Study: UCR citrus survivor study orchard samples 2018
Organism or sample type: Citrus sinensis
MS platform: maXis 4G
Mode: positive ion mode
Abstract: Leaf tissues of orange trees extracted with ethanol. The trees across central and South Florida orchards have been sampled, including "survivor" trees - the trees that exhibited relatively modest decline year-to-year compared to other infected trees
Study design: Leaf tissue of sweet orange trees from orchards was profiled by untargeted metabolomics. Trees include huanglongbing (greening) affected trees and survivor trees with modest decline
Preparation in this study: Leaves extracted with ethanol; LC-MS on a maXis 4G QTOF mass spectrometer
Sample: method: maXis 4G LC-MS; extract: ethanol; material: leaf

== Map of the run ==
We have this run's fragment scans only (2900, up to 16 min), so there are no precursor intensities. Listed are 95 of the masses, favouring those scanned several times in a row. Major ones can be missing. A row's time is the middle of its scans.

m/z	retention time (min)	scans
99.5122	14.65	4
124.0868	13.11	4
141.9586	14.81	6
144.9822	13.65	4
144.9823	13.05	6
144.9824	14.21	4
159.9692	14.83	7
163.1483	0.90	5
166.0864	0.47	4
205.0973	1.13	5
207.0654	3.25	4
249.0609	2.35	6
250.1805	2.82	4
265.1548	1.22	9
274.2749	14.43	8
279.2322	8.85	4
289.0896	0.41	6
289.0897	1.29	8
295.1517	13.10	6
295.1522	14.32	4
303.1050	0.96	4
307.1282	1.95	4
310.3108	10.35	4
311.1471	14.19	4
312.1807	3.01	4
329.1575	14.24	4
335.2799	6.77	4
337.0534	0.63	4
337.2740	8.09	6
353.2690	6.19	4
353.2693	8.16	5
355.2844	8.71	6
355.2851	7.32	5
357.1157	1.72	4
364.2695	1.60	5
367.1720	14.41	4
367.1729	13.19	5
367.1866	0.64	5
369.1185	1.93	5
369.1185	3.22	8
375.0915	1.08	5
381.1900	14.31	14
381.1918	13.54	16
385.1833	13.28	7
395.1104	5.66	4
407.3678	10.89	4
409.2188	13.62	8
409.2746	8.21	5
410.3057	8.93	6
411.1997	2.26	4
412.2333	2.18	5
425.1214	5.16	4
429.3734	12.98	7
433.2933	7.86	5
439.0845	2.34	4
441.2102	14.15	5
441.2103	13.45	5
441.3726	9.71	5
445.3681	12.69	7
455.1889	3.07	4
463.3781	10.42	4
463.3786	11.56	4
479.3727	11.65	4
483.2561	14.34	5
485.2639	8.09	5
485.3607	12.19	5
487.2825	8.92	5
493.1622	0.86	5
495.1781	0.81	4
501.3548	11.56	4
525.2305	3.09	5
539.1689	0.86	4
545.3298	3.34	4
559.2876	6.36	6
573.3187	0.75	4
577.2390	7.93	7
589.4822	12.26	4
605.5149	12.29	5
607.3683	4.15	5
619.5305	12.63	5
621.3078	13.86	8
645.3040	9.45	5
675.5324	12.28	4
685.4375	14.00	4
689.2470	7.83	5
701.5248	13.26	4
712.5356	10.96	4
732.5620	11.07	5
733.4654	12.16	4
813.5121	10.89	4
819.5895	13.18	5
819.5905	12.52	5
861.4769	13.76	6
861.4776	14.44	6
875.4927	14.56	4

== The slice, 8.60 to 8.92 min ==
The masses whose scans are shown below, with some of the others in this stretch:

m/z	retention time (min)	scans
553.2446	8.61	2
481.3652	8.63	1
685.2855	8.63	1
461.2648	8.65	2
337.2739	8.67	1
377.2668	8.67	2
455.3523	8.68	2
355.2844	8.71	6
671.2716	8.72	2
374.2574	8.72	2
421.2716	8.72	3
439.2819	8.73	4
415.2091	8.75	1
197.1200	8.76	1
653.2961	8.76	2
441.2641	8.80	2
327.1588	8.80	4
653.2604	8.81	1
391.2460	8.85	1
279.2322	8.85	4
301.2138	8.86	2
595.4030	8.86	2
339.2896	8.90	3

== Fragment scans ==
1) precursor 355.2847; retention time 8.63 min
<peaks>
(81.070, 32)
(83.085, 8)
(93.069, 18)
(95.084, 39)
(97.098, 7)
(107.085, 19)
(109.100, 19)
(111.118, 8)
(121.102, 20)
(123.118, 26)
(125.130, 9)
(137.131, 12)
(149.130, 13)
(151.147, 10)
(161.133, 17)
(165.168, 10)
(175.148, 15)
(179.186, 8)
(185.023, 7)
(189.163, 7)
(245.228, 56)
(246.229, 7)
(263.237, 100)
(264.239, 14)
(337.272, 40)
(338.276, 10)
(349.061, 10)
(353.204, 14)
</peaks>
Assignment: Level 3: C21H38O4 | [M+H]+ | MG 18:2 or isomer. Belongs to monoacylglycerol.
Peak assignments:
  m/z 81.070 C6H9+
  m/z 83.085 C6H11+
  m/z 93.069 C7H9+
  m/z 107.085 C8H11+
  m/z 109.100 C8H13+
  m/z 121.102 C9H13+
  m/z 123.118 C9H15+
  m/z 161.133 C12H17+
  m/z 175.148 C13H19+
  m/z 245.228 C18H29+
  m/z 263.237 C18H31O+
  m/z 337.272 C21H37O3+

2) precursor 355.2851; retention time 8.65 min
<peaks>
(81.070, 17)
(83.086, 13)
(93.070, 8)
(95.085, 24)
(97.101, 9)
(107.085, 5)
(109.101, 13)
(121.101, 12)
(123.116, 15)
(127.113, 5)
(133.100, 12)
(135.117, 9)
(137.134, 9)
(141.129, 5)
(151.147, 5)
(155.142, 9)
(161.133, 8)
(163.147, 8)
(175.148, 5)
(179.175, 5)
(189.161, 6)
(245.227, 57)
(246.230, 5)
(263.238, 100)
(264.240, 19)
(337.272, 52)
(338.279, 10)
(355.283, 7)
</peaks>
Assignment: Lipid MG 18:2 (C21H38O4, [M+H]+), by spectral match. Double-bond position and branching are not determined. Belongs to monoacylglycerol.
Peak assignments:
  m/z 81.070 C6H9+
  m/z 83.086 C6H11+
  m/z 93.070 C7H9+
  m/z 95.085 C7H11+
  m/z 97.101 C7H13+
  m/z 107.085 C8H11+
  m/z 109.101 C8H13+
  m/z 121.101 C9H13+
  m/z 123.116 C9H15+
  m/z 135.117 C10H15+
  m/z 155.142 C10H19O+
  m/z 161.133 C12H17+
  m/z 163.147 C12H19+
  m/z 175.148 C13H19+
  m/z 245.227 C18H29+
  m/z 263.238 C18H31O+
  m/z 337.272 C21H37O3+
  m/z 355.283 C21H39O4+ precursor

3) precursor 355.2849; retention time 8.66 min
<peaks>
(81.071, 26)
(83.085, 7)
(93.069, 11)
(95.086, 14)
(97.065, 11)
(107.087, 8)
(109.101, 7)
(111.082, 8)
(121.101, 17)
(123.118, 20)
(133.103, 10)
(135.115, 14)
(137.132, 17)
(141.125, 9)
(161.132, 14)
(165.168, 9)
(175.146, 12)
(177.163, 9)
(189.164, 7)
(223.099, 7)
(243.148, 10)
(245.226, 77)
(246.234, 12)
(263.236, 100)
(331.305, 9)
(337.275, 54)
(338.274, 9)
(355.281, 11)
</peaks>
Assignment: Tentative: MG 18:2 (C21H38O4, [M+H]+). Class: monoacylglycerol.
Peak assignments:
  m/z 81.071 C6H9+
  m/z 83.085 C6H11+
  m/z 93.069 C7H9+
  m/z 95.086 C7H11+
  m/z 97.065 C6H9O+
  m/z 109.101 C8H13+
  m/z 121.101 C9H13+
  m/z 137.132 C10H17+
  m/z 161.132 C12H17+
  m/z 177.163 C13H21+
  m/z 189.164 C14H21+
  m/z 245.226 C18H29+
  m/z 263.236 C18H31O+
  m/z 337.275 C21H37O3+
  m/z 355.281 C21H39O4+ precursor

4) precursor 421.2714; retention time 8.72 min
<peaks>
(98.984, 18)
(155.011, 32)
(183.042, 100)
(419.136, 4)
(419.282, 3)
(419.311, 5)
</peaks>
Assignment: Ion formula probably C21H42O6P+. This scan alone may not settle the call. Estimated probability 0.79.
Chance of each structure for C21H41O6P [M+H]+:
  CCCCCCCCCCCCCCCC(=O)OC=CCOP(=O)(O)OCC, p=0.15
  CCCCCCCC=CCCCCCCCCC1OCC(COP(=O)(O)O)O1, p=0.09
  CPA(18:0/0:0), CCCCCCCCCCCCCCCCCC(=O)OCC1COP(=O)(O)O1, p=0.08
  CCCCCCCCC=CCCCCCCCC1OCC(COP(=O)(O)O)O1, p=0.05
  not listed, p=0.63
Peak assignments:
  m/z 98.984 H4O4P+
  m/z 155.011 C3H8O5P+
  m/z 183.042 C5H12O5P+

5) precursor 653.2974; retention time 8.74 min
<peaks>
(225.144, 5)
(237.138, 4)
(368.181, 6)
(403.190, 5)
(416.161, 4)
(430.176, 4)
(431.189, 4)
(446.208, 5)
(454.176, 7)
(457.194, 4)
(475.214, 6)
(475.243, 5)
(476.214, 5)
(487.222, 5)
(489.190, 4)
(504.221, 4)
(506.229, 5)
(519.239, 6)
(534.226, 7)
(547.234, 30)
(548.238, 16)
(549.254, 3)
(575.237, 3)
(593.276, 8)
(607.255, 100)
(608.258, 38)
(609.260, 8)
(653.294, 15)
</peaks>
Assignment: C37H41N4O7+; most likely C37H40N4O7 as [M+H]+. No structure assigned. Estimated probability 0.94. Likely class: Tetrapyrroles and derivatives.
Peak assignments:
  m/z 225.144 C8H21N2O5+
  m/z 368.181 C17H26N3O6+
  m/z 416.161 C24H22N3O4+
  m/z 446.208 C26H28N3O4+
  m/z 454.176 C27H24N3O4+
  m/z 475.243 C25H35N2O7+
  m/z 487.222 C29H31N2O5+
  m/z 506.229 C28H32N3O6+
  m/z 547.234 C33H31N4O4+
  m/z 548.238 C30H34N3O7+
  m/z 593.276 C35H37N4O5+
  m/z 607.255 C35H35N4O6+
  m/z 653.294 C37H41N4O7+ precursor

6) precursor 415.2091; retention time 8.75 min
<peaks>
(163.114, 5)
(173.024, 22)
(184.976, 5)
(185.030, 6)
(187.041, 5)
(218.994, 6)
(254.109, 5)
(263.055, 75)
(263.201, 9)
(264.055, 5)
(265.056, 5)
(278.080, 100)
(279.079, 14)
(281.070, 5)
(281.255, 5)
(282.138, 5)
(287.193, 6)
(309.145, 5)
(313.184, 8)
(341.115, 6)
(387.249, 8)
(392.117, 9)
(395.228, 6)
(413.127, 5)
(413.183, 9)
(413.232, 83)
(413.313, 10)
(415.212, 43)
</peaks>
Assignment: Ion formula probably C22H32NaO6+.

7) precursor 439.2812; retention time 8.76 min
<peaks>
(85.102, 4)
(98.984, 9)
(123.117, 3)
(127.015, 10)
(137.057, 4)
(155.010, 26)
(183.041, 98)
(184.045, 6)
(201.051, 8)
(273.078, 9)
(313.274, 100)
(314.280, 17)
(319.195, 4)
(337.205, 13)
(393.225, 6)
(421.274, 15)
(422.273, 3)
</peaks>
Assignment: Tentatively CCCCCCCCCCCCCCCC(=O)OCC(O)COP(=O)(O)OCC or a related isomer (C21H43O7P, [M+H]+). Estimated probability 0.65. Likely class: Glycerophospholipids.
Peak assignments:
  m/z 98.984 H4O4P+
  m/z 127.015 C2H8O4P+
  m/z 155.010 C3H8O5P+
  m/z 183.041 C5H12O5P+
  m/z 313.274 C19H37O3+

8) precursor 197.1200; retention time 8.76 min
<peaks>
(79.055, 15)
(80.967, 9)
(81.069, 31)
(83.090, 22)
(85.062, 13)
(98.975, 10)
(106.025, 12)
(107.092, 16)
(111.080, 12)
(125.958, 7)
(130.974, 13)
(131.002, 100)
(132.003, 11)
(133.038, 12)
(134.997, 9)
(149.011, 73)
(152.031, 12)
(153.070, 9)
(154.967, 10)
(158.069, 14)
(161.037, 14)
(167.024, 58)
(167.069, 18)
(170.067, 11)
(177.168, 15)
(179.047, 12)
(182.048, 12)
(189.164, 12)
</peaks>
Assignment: Formula: undetermined. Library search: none.

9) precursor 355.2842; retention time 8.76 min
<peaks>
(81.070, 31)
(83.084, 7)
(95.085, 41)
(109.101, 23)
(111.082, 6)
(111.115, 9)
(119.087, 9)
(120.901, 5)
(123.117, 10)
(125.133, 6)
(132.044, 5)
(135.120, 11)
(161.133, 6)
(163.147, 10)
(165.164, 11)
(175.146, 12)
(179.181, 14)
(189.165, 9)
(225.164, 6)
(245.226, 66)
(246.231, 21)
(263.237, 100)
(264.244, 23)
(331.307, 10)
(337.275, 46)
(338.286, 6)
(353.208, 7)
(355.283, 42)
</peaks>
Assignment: C21H38O4, [M+H]+: MG 18:2 or an isomer (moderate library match). The chain is known only by its carbons and double bonds. (monoacylglycerol).
Peak assignments:
  m/z 81.070 C6H9+
  m/z 95.085 C7H11+
  m/z 109.101 C8H13+
  m/z 123.117 C9H15+
  m/z 125.133 C9H17+
  m/z 161.133 C12H17+
  m/z 165.164 C12H21+
  m/z 245.226 C18H29+
  m/z 263.237 C18H31O+
  m/z 337.275 C21H37O3+
  m/z 355.283 C21H39O4+ precursor

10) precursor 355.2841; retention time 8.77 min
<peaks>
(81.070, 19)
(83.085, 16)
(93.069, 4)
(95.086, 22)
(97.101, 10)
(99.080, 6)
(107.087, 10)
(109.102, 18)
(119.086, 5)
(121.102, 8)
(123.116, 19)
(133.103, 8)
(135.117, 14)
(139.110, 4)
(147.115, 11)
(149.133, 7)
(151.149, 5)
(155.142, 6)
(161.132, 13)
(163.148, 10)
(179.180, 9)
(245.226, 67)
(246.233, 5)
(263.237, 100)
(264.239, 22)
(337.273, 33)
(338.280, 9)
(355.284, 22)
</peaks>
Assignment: [M+H]+ of MG 18:2, C21H38O4; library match, given at the level the spectrum supports. Double-bond position and branching are not determined. Class: monoacylglycerol.
Peak assignments:
  m/z 81.070 C6H9+
  m/z 83.085 C6H11+
  m/z 93.069 C7H9+
  m/z 95.086 C7H11+
  m/z 97.101 C7H13+
  m/z 99.080 C6H11O+
  m/z 109.102 C8H13+
  m/z 119.086 C9H11+
  m/z 123.116 C9H15+
  m/z 135.117 C10H15+
  m/z 149.133 C11H17+
  m/z 151.149 C11H19+
  m/z 155.142 C10H19O+
  m/z 161.132 C12H17+
  m/z 163.148 C12H19+
  m/z 179.180 C13H23+
  m/z 245.226 C18H29+
  m/z 263.237 C18H31O+
  m/z 337.273 C21H37O3+
  m/z 355.284 C21H39O4+ precursor

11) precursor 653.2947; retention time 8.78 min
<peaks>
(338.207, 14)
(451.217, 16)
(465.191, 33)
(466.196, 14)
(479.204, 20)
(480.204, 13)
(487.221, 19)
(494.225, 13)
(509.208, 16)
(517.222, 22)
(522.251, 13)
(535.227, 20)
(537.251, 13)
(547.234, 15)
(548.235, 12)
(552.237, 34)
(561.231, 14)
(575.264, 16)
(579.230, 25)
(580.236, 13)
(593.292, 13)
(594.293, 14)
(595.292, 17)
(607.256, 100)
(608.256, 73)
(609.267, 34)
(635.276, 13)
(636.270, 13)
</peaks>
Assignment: Composition C37H41N4O7+; not identified further. This scan alone may not settle the call. Estimated probability 0.92.
Peak assignments:
  m/z 338.207 C17H28N3O4+
  m/z 451.217 C21H31N4O7+
  m/z 479.204 C26H29N3O6+•
  m/z 480.204 C30H28N2O4+•
  m/z 535.227 C36H29N3O2+•
  m/z 537.251 C32H33N4O4+
  m/z 547.234 C33H31N4O4+
  m/z 552.237 C34H34NO6+
  m/z 561.231 C30H33N4O7+
  m/z 575.264 C35H35N4O4+
  m/z 580.236 C35H34NO7+
  m/z 594.293 C36H40N3O5+
  m/z 595.292 C35H39N4O5+
  m/z 607.256 C35H35N4O6+
  m/z 636.270 C37H38N3O7+

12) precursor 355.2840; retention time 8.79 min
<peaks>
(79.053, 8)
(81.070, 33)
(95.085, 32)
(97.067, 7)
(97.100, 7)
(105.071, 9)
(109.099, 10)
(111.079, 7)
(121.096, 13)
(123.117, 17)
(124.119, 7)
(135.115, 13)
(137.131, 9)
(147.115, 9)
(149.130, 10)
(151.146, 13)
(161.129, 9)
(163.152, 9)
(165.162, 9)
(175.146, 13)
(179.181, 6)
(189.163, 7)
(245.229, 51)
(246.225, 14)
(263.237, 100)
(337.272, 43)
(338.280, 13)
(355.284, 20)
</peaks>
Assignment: Probably MG 18:2, C21H38O4, as [M+H]+. This scan alone may not settle the call. Estimated probability 0.83.
Peak assignments:
  m/z 79.053 C6H7+
  m/z 81.070 C6H9+
  m/z 95.085 C7H11+
  m/z 123.117 C9H15+
  m/z 263.237 C18H31O+
  m/z 337.272 C21H37O3+
  m/z 355.284 C21H39O4+ precursor

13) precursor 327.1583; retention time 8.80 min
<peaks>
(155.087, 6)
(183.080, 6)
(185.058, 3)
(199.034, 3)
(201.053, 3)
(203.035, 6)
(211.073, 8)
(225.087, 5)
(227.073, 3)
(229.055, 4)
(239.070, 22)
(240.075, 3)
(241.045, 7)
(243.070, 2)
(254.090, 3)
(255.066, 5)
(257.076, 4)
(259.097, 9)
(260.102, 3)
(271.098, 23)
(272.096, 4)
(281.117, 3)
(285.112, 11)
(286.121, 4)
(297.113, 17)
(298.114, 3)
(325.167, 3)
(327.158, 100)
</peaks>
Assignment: Composition C20H23O4+; not identified further. This scan alone may not settle the call.

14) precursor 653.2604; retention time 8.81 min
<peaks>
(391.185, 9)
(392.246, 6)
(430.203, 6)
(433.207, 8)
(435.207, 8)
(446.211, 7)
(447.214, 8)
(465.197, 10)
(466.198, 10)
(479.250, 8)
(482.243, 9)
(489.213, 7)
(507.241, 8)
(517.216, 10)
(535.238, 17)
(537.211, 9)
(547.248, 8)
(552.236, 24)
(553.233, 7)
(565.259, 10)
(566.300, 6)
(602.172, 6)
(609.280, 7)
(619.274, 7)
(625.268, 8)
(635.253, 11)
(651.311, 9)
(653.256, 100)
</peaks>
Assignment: Losses from the precursor: CO to 625.268, H2S to 619.274. Tentative formulas, best first: C36H37N4O8+ 0.09. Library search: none.

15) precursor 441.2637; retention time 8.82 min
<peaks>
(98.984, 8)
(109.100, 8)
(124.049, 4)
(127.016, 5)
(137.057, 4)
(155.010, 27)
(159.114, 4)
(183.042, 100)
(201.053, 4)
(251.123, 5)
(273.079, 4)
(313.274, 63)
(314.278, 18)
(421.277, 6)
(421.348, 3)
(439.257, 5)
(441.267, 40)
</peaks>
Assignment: Ion formula probably C27H37O5+. The call may need more than this one scan. Much of the strong signal is not assigned to this ion.

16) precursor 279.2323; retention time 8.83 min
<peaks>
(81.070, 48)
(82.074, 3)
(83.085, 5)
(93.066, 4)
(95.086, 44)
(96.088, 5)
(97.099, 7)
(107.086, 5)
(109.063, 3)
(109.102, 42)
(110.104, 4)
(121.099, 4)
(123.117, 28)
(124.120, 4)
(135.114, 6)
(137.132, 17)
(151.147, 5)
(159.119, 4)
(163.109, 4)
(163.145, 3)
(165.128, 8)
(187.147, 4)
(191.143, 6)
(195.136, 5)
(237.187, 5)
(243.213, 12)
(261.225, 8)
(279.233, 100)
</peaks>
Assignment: Composition C18H31O2+; not identified further. Estimated probability 1.00. Likely class: Fatty Acyls.
Peak assignments:
  m/z 81.070 C6H9+
  m/z 83.085 C6H11+
  m/z 95.086 C7H11+
  m/z 107.086 C8H11+
  m/z 109.102 C8H13+
  m/z 123.117 C9H15+
  m/z 137.132 C10H17+
  m/z 151.147 C11H19+
  m/z 165.128 C11H17O+
  m/z 191.143 C13H19O+
  m/z 279.233 C18H31O2+ precursor

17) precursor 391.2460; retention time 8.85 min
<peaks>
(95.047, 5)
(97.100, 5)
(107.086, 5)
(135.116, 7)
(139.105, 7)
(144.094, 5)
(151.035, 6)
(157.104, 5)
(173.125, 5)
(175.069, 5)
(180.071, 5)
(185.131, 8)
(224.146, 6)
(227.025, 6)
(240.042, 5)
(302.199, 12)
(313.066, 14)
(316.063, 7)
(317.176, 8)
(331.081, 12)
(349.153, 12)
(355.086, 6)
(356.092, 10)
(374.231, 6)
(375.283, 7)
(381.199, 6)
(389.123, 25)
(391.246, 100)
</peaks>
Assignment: Low-mass fragments fit 135.116 C10H15+, 107.086 C8H11+. Formula: undetermined. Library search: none.

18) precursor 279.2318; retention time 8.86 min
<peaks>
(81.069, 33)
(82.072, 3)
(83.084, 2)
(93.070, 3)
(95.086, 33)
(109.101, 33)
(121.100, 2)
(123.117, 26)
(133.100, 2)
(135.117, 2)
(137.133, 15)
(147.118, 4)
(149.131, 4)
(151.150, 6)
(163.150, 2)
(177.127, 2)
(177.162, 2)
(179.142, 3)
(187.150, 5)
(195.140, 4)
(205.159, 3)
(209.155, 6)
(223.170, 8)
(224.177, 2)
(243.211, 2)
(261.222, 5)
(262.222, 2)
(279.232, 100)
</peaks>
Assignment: Probably FA 18:3, C18H30O2, as [M+H]+. Estimated probability 0.81.
Peak assignments:
  m/z 81.069 C6H9+
  m/z 93.070 C7H9+
  m/z 95.086 C7H11+
  m/z 109.101 C8H13+
  m/z 123.117 C9H15+
  m/z 133.100 C10H13+
  m/z 135.117 C10H15+
  m/z 137.133 C10H17+
  m/z 177.127 C12H17O+
  m/z 205.159 C14H21O+
  m/z 223.170 C14H23O2+
  m/z 243.211 C18H27+
  m/z 261.222 C18H29O+
  m/z 279.232 C18H31O2+ precursor

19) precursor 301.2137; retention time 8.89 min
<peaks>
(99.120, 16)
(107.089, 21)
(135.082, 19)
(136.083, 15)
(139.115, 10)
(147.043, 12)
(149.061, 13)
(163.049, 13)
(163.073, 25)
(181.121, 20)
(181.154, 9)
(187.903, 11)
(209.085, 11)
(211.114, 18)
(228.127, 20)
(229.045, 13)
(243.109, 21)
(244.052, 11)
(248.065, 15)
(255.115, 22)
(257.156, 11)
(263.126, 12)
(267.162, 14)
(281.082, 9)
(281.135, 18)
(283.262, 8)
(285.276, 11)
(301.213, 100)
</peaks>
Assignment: Comes out with scan 18, and together they fit one molecule, C18H30O2, as [M+H]+ there and [M+Na]+ here. The ion is then C18H30NaO2+.

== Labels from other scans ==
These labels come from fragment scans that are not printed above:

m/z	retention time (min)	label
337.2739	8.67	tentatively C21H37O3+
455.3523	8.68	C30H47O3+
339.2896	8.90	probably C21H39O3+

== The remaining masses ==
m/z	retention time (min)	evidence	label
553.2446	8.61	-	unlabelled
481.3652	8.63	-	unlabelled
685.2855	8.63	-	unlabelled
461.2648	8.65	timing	probably [M+Na]+ of the molecule that gives 439.2819 (tentatively CCCCCCCCCCCCCCCC(=O)OCC(O)COP(=O)(O)OCC or an isomer)
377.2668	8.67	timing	probably [M+Na]+ of the molecule that gives 355.2844 (putatively MG 18:2)
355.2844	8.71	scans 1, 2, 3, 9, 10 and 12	putatively MG 18:2, C21H38O4 [M+H]+
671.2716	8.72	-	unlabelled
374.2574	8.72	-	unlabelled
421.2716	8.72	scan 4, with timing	probably [M+H-H2O]+ of the molecule that gives 439.2819 (tentatively CCCCCCCCCCCCCCCC(=O)OCC(O)COP(=O)(O)OCC or an isomer)
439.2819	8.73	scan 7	tentatively CCCCCCCCCCCCCCCC(=O)OCC(O)COP(=O)(O)OCC or an isomer, C21H43O7P [M+H]+
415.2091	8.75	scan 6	tentatively C22H32NaO6+
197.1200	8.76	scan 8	unlabelled
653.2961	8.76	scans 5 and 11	probably C37H40N4O7 [M+H]+
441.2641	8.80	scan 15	tentatively C27H37O5+ (the spectrum may be mixed)
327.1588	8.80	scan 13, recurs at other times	probably C20H23O4+ (perhaps background, or a peak's tail)
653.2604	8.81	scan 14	unlabelled
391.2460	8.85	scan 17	unlabelled
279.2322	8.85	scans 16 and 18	likely FA 18:3, C18H30O2 [M+H]+
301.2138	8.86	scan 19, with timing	probably [M+Na]+ of the molecule that gives 279.2322 (likely FA 18:3)
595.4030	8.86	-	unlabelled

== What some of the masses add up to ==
- At 8.71 min, 2 masses probably come from one molecule, putatively MG 18:2 (C21H38O4): 355.2844 [M+H]+ and 377.2668 [M+Na]+.
- At 8.73 min, 3 masses probably come from one molecule, tentatively CCCCCCCCCCCCCCCC(=O)OCC(O)COP(=O)(O)OCC or an isomer (C21H43O7P): 439.2819 [M+H]+, 461.2648 [M+Na]+ and 421.2716 [M+H-H2O]+.
- At 8.85 min, 2 masses probably come from one molecule, likely FA 18:3 (C18H30O2): 279.2322 [M+H]+ and 301.2138 [M+Na]+.